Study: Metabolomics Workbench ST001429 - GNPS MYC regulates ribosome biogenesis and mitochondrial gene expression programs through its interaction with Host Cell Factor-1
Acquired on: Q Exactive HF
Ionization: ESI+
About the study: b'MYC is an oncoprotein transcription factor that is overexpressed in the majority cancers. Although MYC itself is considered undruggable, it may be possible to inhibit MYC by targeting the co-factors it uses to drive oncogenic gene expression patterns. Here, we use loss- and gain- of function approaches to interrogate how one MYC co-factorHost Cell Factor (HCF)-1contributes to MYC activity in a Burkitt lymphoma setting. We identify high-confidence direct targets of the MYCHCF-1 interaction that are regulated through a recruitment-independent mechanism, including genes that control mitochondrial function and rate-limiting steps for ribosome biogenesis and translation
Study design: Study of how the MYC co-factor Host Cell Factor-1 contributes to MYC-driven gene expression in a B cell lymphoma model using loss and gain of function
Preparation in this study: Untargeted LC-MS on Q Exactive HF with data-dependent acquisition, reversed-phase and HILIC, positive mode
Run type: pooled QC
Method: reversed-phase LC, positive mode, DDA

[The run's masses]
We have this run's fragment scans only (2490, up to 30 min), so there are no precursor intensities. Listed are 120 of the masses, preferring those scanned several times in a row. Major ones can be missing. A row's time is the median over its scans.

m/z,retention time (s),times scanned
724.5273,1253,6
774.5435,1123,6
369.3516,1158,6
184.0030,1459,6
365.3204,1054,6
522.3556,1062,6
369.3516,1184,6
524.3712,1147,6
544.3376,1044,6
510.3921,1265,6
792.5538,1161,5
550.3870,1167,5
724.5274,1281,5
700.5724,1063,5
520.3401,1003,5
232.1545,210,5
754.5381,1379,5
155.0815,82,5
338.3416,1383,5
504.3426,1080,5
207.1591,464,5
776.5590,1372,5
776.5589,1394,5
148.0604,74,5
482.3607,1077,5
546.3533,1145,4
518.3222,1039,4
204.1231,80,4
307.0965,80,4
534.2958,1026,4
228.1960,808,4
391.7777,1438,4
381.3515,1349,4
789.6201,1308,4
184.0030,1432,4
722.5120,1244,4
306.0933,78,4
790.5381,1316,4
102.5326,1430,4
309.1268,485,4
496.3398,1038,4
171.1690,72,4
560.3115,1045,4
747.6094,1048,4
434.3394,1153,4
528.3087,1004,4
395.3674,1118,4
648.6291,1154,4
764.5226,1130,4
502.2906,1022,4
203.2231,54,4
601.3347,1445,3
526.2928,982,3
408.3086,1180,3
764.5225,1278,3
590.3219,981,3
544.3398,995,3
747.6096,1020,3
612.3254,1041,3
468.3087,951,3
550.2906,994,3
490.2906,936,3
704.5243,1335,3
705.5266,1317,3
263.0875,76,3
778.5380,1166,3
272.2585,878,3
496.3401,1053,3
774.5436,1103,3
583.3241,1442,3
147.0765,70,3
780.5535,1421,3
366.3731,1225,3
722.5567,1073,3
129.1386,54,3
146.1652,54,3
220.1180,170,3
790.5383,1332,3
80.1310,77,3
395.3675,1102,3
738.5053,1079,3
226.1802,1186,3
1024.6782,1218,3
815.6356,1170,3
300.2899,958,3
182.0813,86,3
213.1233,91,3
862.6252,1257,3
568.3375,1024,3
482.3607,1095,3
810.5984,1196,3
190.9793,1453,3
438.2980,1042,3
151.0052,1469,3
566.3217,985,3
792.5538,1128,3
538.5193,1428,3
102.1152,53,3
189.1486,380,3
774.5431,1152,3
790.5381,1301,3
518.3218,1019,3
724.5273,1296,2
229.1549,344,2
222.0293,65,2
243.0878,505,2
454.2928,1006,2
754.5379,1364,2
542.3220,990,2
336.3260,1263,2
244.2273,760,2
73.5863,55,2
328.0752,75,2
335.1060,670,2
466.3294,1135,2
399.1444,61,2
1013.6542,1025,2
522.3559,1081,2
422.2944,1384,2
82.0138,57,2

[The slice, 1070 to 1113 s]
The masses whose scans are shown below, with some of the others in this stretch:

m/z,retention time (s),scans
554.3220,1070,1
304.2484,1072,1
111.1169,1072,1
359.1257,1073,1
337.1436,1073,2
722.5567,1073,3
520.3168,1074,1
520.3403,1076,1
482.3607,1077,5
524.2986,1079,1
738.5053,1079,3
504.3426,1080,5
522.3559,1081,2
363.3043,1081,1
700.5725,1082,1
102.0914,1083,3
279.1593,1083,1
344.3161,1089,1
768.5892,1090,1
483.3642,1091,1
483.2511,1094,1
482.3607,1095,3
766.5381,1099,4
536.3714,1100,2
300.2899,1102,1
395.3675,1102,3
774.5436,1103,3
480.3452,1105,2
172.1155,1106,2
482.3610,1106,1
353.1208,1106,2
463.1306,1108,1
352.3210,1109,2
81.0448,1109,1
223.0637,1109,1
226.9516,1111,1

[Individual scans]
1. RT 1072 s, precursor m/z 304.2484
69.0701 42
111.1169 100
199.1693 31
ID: [M+NH4]+ of C16H30O4, probably 2,2,4-Trimethyl-1,3-pentadienol diisobutyrate, CC(C)C(=O)OCC(C)(C)C(OC(=O)C(C)C)C(C)C.
Ranked candidates for C16H30O4 [M+NH4]+:
  2,2,4-Trimethyl-1,3-pentadienol diisobutyrate, CC(C)C(=O)OCC(C)(C)C(OC(=O)C(C)C)C(C)C, p=0.89
  something else, p=0.11
Peak formulas, by exact mass:
  m/z 69.0701 C5H9+
  m/z 111.1169 C8H15+
  m/z 199.1693 C12H23O2+

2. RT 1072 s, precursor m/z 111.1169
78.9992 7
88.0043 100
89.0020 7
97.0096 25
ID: The ion is C8H15+. May be an in-source fragment. Some main peaks are unassigned, so the spectrum may be mixed.

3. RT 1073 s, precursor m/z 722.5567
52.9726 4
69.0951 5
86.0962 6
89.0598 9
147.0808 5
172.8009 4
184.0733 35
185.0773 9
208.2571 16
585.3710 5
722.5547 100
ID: Small ions: 89.0598 C4H9O2+, 86.0962 C5H12N+. Possible markers: 89.0598 (polyethylene glycol unit). No formula scored well. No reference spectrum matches.

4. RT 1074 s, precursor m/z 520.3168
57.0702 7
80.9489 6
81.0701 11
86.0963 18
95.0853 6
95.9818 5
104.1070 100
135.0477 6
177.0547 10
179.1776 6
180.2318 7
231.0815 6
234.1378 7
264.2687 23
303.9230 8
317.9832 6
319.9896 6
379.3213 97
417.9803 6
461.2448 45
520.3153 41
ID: Ion formula probably C24H52KNO6P+. This ion alone may not settle the call.
Peak formulas, by exact mass:
  m/z 57.0702 C4H9+
  m/z 81.0701 C6H9+
  m/z 86.0963 C5H12N+
  m/z 95.0853 C7H11+
  m/z 104.1070 C5H14NO+
  m/z 264.2687 C18H34N+
  m/z 520.3153 C24H52KNO6P+ precursor

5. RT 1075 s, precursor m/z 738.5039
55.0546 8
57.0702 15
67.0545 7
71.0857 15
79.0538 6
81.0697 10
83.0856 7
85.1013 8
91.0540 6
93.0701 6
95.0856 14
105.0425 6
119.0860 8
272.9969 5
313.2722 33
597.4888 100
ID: Ion formula probably C39H74NNaO8P+.
Peak formulas, by exact mass:
  m/z 55.0546 C4H7+
  m/z 57.0702 C4H9+
  m/z 67.0545 C5H7+
  m/z 71.0857 C5H11+
  m/z 79.0538 C6H7+
  m/z 81.0697 C6H9+
  m/z 83.0856 C6H11+
  m/z 85.1013 C6H13+
  m/z 91.0540 C7H7+
  m/z 93.0701 C7H9+
  m/z 95.0856 C7H11+
  m/z 119.0860 C9H11+

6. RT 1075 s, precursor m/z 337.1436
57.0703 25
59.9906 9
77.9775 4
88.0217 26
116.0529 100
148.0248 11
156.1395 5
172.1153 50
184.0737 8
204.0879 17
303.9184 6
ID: Ion formula probably C14H29N2OS3+.
Peak formulas, by exact mass:
  m/z 57.0703 C4H9+
  m/z 59.9906 CH2NS+
  m/z 88.0217 C3H6NS+
  m/z 116.0529 C5H10NS+
  m/z 148.0248 C5H10NS2+
  m/z 172.1153 C9H18NS+
  m/z 204.0879 C9H18NS2+

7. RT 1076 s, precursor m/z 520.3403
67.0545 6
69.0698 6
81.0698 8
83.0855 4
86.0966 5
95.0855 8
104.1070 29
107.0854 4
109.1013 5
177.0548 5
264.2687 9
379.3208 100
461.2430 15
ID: Level 3: LPE 21:2 | C26H50NO7P | [M+H]+.
Peak formulas, by exact mass:
  m/z 67.0545 C5H7+
  m/z 69.0698 C5H9+
  m/z 81.0698 C6H9+
  m/z 83.0855 C6H11+
  m/z 95.0855 C7H11+
  m/z 107.0854 C8H11+
  m/z 109.1013 C8H13+
  m/z 177.0548 C10H9O3+
  m/z 264.2687 C18H34N+
  m/z 379.3208 C24H43O3+

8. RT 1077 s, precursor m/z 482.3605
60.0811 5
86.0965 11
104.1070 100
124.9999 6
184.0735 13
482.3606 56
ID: C24H52NO6P, seen as [M+H]+: LPC O-16:0. The spectrum gives chain length, not branching or attachment site.
Peak formulas, by exact mass:
  m/z 60.0811 C3H10N+
  m/z 86.0965 C5H12N+
  m/z 104.1070 C5H14NO+
  m/z 124.9999 C2H6O4P+
  m/z 184.0735 C5H15NO4P+
  m/z 482.3606 C24H53NO6P+ precursor

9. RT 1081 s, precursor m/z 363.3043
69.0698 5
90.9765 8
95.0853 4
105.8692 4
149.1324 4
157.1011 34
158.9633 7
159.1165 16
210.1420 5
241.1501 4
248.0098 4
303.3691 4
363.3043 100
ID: Tentative formulas, best first: C27H39+ 0.69. Under C27H39+: assigned product ions: 159.1165 C12H15+, 157.1011 C12H13+, 149.1324 C11H17+, 95.0853 C7H11+, 69.0698 C5H9+. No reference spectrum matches.

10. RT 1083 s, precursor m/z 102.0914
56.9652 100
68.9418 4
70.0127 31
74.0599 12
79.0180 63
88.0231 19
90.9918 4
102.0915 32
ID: Ion formula probably C5H12NO+. This spectrum alone may not be enough to confirm it. Some main peaks are unassigned, so the spectrum may be mixed.

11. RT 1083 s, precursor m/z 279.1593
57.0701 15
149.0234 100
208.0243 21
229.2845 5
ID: C16H23O4+; most likely C16H22O4 as [M+H]+. No structure assigned.
Peak formulas, by exact mass:
  m/z 57.0701 C4H9+
  m/z 149.0234 C8H5O3+

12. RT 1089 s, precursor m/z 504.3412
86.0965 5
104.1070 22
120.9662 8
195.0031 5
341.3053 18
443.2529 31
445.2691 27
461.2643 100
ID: Elutes with scan 8, and the two masses fit one molecule, C24H52NO6P, as [M+H]+ there and [M+Na]+ here. That would make the ion C24H52NNaO6P+.

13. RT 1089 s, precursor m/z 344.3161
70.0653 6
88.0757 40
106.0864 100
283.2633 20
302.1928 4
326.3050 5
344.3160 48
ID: Likely N,N-bis(2-hydroxyethyl)hexadecanamide, CCCCCCCCCCCCCCCC(=O)N(CCO)CCO or a close isomer (C20H41NO3, [M+H]+).
Peak formulas, by exact mass:
  m/z 70.0653 C4H8N+
  m/z 88.0757 C4H10NO+
  m/z 106.0864 C4H12NO2+
  m/z 283.2633 C18H35O2+
  m/z 326.3050 C20H40NO2+
  m/z 344.3160 C20H42NO3+ precursor

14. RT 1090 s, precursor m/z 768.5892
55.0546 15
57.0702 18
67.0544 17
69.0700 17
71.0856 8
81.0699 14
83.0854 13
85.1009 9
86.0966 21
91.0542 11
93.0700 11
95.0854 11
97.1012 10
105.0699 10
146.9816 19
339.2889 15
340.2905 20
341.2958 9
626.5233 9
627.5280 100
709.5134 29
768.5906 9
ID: Ion formula probably C44H83NO7P+. A better scan would help confirm this.
Peak formulas, by exact mass:
  m/z 55.0546 C4H7+
  m/z 57.0702 C4H9+
  m/z 67.0544 C5H7+
  m/z 69.0700 C5H9+
  m/z 71.0856 C5H11+
  m/z 81.0699 C6H9+
  m/z 83.0854 C6H11+
  m/z 85.1009 C6H13+
  m/z 86.0966 C5H12N+
  m/z 91.0542 C7H7+
  m/z 93.0700 C7H9+
  m/z 95.0854 C7H11+
  m/z 97.1012 C7H13+
  m/z 105.0699 C8H9+
  m/z 339.2889 C21H39O3+
  m/z 768.5906 C44H83NO7P+ precursor

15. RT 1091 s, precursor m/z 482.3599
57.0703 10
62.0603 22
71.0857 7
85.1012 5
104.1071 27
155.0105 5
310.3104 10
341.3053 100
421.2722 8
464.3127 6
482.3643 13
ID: A weak lead: LPC O-16:0, C24H52NO6P, [M+H]+.
Peak formulas, by exact mass:
  m/z 57.0703 C4H9+
  m/z 62.0603 C2H8NO+
  m/z 71.0857 C5H11+
  m/z 85.1012 C6H13+
  m/z 104.1071 C5H14NO+
  m/z 155.0105 C3H8O5P+
  m/z 310.3104 C20H40NO+
  m/z 341.3053 C21H41O3+
  m/z 482.3643 C24H53NO6P+ precursor

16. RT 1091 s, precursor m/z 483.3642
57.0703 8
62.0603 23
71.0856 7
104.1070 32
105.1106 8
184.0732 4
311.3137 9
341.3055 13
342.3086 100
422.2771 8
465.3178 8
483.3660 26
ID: Small ions: 104.1070 C5H14NO+, 71.0856 C5H11+, 62.0603 C2H8NO+, 57.0703 C4H9+. Possible markers: 104.1070 (choline). No formula scored well. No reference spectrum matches.

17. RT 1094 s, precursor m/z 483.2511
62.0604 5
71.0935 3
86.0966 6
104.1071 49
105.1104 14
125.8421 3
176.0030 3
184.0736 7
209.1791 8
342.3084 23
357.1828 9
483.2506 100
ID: Small ions: 104.1071 C5H14NO+, 86.0966 C5H12N+, 62.0604 C2H8NO+. Possible markers: 104.1071 (choline). No formula scored well. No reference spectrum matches.

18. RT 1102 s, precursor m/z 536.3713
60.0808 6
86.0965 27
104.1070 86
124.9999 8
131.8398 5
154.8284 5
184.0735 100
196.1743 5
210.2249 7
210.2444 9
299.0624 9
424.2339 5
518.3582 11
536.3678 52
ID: Lipid: LPC 19:1 (C27H54NO7P, [M+H]+). The chain is known only by its carbons and double bonds.
Peak formulas, by exact mass:
  m/z 60.0808 C3H10N+
  m/z 86.0965 C5H12N+
  m/z 104.1070 C5H14NO+
  m/z 124.9999 C2H6O4P+
  m/z 184.0735 C5H15NO4P+
  m/z 536.3678 C27H55NO7P+ precursor

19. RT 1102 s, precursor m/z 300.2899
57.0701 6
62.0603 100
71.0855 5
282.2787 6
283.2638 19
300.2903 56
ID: Level 2: Palmitoylethanolamide | C18H37NO2 | [M+H]+ | CCCCCCCCCCCCCCCC(=O)NCCO In shorthand, NAE 16:0. Branching and double-bond position are not determined by this spectrum.
Peak formulas, by exact mass:
  m/z 57.0701 C4H9+
  m/z 62.0603 C2H8NO+
  m/z 71.0855 C5H11+
  m/z 282.2787 C18H36NO+
  m/z 283.2638 C18H35O2+
  m/z 300.2903 C18H38NO2+ precursor

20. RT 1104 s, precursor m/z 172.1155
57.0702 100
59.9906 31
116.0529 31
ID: The ion is C9H18NS+.
Peak formulas, by exact mass:
  m/z 57.0702 C4H9+
  m/z 59.9906 CH2NS+
  m/z 116.0529 C5H10NS+

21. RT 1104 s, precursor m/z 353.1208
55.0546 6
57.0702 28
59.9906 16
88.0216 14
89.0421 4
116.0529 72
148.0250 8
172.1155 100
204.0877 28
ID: Small ions: 57.0702 C4H9+, 55.0546 C4H7+. No formula scored well. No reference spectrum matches.

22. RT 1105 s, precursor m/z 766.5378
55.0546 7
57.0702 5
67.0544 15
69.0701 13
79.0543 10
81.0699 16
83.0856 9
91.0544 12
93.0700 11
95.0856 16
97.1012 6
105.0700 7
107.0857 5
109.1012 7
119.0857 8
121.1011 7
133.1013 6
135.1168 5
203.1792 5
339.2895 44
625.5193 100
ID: Fragments are those of a phosphatidylethanolamine. Mass fits PE 38:5, C43H76NO8P, as [M+H]+. Sum composition; the individual chains are not resolved.
Peak formulas, by exact mass:
  m/z 55.0546 C4H7+
  m/z 57.0702 C4H9+
  m/z 67.0544 C5H7+
  m/z 69.0701 C5H9+
  m/z 79.0543 C6H7+
  m/z 81.0699 C6H9+
  m/z 83.0856 C6H11+
  m/z 91.0544 C7H7+
  m/z 93.0700 C7H9+
  m/z 95.0856 C7H11+
  m/z 97.1012 C7H13+
  m/z 105.0700 C8H9+
  m/z 107.0857 C8H11+
  m/z 109.1012 C8H13+
  m/z 119.0857 C9H11+
  m/z 121.1011 C9H13+
  m/z 133.1013 C10H13+
  m/z 135.1168 C10H15+
  m/z 203.1792 C15H23+
  m/z 339.2895 C21H39O3+
  m/z 625.5193 C41H69O4+

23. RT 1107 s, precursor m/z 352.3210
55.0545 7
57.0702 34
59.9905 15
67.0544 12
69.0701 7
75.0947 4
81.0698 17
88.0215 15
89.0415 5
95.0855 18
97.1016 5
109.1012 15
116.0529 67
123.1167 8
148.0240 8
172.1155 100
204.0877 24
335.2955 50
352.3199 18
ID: The ion is C22H42NO2+. A better scan would help confirm this. Some main peaks are unassigned, so the spectrum may be mixed.

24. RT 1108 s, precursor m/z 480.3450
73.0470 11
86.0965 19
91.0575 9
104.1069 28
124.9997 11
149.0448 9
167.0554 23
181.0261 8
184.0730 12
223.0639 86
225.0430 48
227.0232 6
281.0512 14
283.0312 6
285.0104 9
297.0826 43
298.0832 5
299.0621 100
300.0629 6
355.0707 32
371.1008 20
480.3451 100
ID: Small ions: 149.0448 C5H9O5+, 104.1069 C5H14NO+, 86.0965 C5H12N+. Possible markers: 104.1069 (choline). No formula scored well. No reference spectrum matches.

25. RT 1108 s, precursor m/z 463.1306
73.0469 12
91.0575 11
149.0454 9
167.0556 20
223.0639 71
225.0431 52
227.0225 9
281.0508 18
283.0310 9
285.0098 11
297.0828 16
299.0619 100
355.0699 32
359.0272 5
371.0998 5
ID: C23H25F3N2O5S, [M+H-2H2O]+, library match (level 2). SMILES CC1CN(c2ccc(OC(F)(F)F)cc2)CC(C)N1S(=O)(=O)c1cccc2c1CC(C(=O)O)C2 Stereochemistry is not determined.
Peak formulas, by exact mass:
  m/z 91.0575 C4H11S+
  m/z 281.0508 C16H11NO2S+•
  m/z 299.0619 C16H9F2N2O2+
  m/z 355.0699 C19H10F3N2O2+

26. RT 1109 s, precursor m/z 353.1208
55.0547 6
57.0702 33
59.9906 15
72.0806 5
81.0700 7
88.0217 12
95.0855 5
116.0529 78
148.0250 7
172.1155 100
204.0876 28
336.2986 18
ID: Small ions: 95.0855 C7H11+, 81.0700 C6H9+, 57.0702 C4H9+, 55.0547 C4H7+. No formula scored well. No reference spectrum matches.

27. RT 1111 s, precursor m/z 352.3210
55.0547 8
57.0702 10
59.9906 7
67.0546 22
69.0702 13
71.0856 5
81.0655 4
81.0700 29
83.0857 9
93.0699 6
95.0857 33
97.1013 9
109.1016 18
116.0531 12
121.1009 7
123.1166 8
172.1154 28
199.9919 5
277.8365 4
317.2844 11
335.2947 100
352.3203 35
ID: The ion is C22H42NO2+.
Peak formulas, by exact mass:
  m/z 55.0547 C4H7+
  m/z 57.0702 C4H9+
  m/z 67.0546 C5H7+
  m/z 69.0702 C5H9+
  m/z 71.0856 C5H11+
  m/z 81.0700 C6H9+
  m/z 83.0857 C6H11+
  m/z 93.0699 C7H9+
  m/z 95.0857 C7H11+
  m/z 97.1013 C7H13+
  m/z 109.1016 C8H13+
  m/z 121.1009 C9H13+
  m/z 123.1166 C9H15+
  m/z 317.2844 C22H37O+
  m/z 335.2947 C22H39O2+
  m/z 352.3203 C22H42NO2+ precursor

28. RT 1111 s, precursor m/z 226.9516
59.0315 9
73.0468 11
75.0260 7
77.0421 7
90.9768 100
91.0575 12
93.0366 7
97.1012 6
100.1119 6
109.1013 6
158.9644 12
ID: Likely salt cluster ion.

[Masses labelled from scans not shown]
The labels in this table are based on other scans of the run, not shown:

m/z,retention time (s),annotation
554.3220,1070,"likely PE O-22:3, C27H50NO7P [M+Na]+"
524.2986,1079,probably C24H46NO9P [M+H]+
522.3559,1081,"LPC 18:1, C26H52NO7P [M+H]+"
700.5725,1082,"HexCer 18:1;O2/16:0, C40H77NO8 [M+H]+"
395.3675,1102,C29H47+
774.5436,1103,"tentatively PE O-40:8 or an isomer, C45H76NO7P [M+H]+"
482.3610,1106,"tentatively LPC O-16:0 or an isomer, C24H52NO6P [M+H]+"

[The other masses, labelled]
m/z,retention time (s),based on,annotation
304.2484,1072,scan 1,"likely 2,2,4-Trimethyl-1,3-pentadienol diisobutyrate, C16H30O4 [M+NH4]+, usually a lab contaminant"
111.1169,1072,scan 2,probably C8H15+ (the spectrum may be mixed)
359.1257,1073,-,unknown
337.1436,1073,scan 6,tentatively C14H29N2OS3+
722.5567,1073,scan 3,unknown
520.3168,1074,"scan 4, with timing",probably [M+K]+ of the molecule that gives 482.3607 (putatively LPC O-16:0)
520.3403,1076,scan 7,"LPE 21:2, C26H50NO7P [M+H]+"
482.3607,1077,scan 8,"putatively LPC O-16:0, C24H52NO6P [M+H]+"
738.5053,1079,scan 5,tentatively C39H74NNaO8P+
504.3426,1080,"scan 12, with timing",probably [M+Na]+ of the molecule that gives 482.3607 (putatively LPC O-16:0)
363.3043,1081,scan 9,unknown
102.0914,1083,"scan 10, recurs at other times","tentatively C5H12NO+ (the spectrum may be mixed) (perhaps background, or a peak's tail)"
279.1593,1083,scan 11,probably C16H22O4 [M+H]+
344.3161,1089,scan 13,"likely N,N-bis(2-hydroxyethyl)hexadecanamide or an isomer, C20H41NO3 [M+H]+, usually a lab contaminant"
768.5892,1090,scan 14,tentatively C44H83NO7P+
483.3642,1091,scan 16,unknown
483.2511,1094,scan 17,unknown
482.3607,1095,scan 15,"tentatively LPC O-16:0, C24H52NO6P [M+H]+"
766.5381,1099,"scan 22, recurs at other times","PE 38:5, C43H76NO8P [M+H]+ (perhaps background, or a peak's tail)"
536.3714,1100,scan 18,"LPC 19:1, C27H54NO7P [M+H]+"
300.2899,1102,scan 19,"putatively Palmitoylethanolamide or an isomer, C18H37NO2 [M+H]+"
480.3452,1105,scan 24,unknown
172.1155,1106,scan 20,C9H18NS+
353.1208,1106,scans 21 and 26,unknown
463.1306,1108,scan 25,"putatively CC1CN(c2ccc(OC(F)(F)F)cc2)CC(C)N1S(=O)(=O)c1cccc2c1CC(C(=O)O)C2, C23H25F3N2O5S [M+H-2H2O]+"
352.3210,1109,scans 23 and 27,probably C22H42NO2+ (the spectrum may be mixed)
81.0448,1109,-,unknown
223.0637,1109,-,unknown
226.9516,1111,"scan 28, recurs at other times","probably a salt cluster ion (perhaps background, or a peak's tail)"

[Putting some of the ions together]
- At 1077 s, 3 masses probably come from one molecule, putatively LPC O-16:0 (C24H52NO6P): 482.3607 [M+H]+, 504.3426 [M+Na]+ and 520.3168 [M+K]+.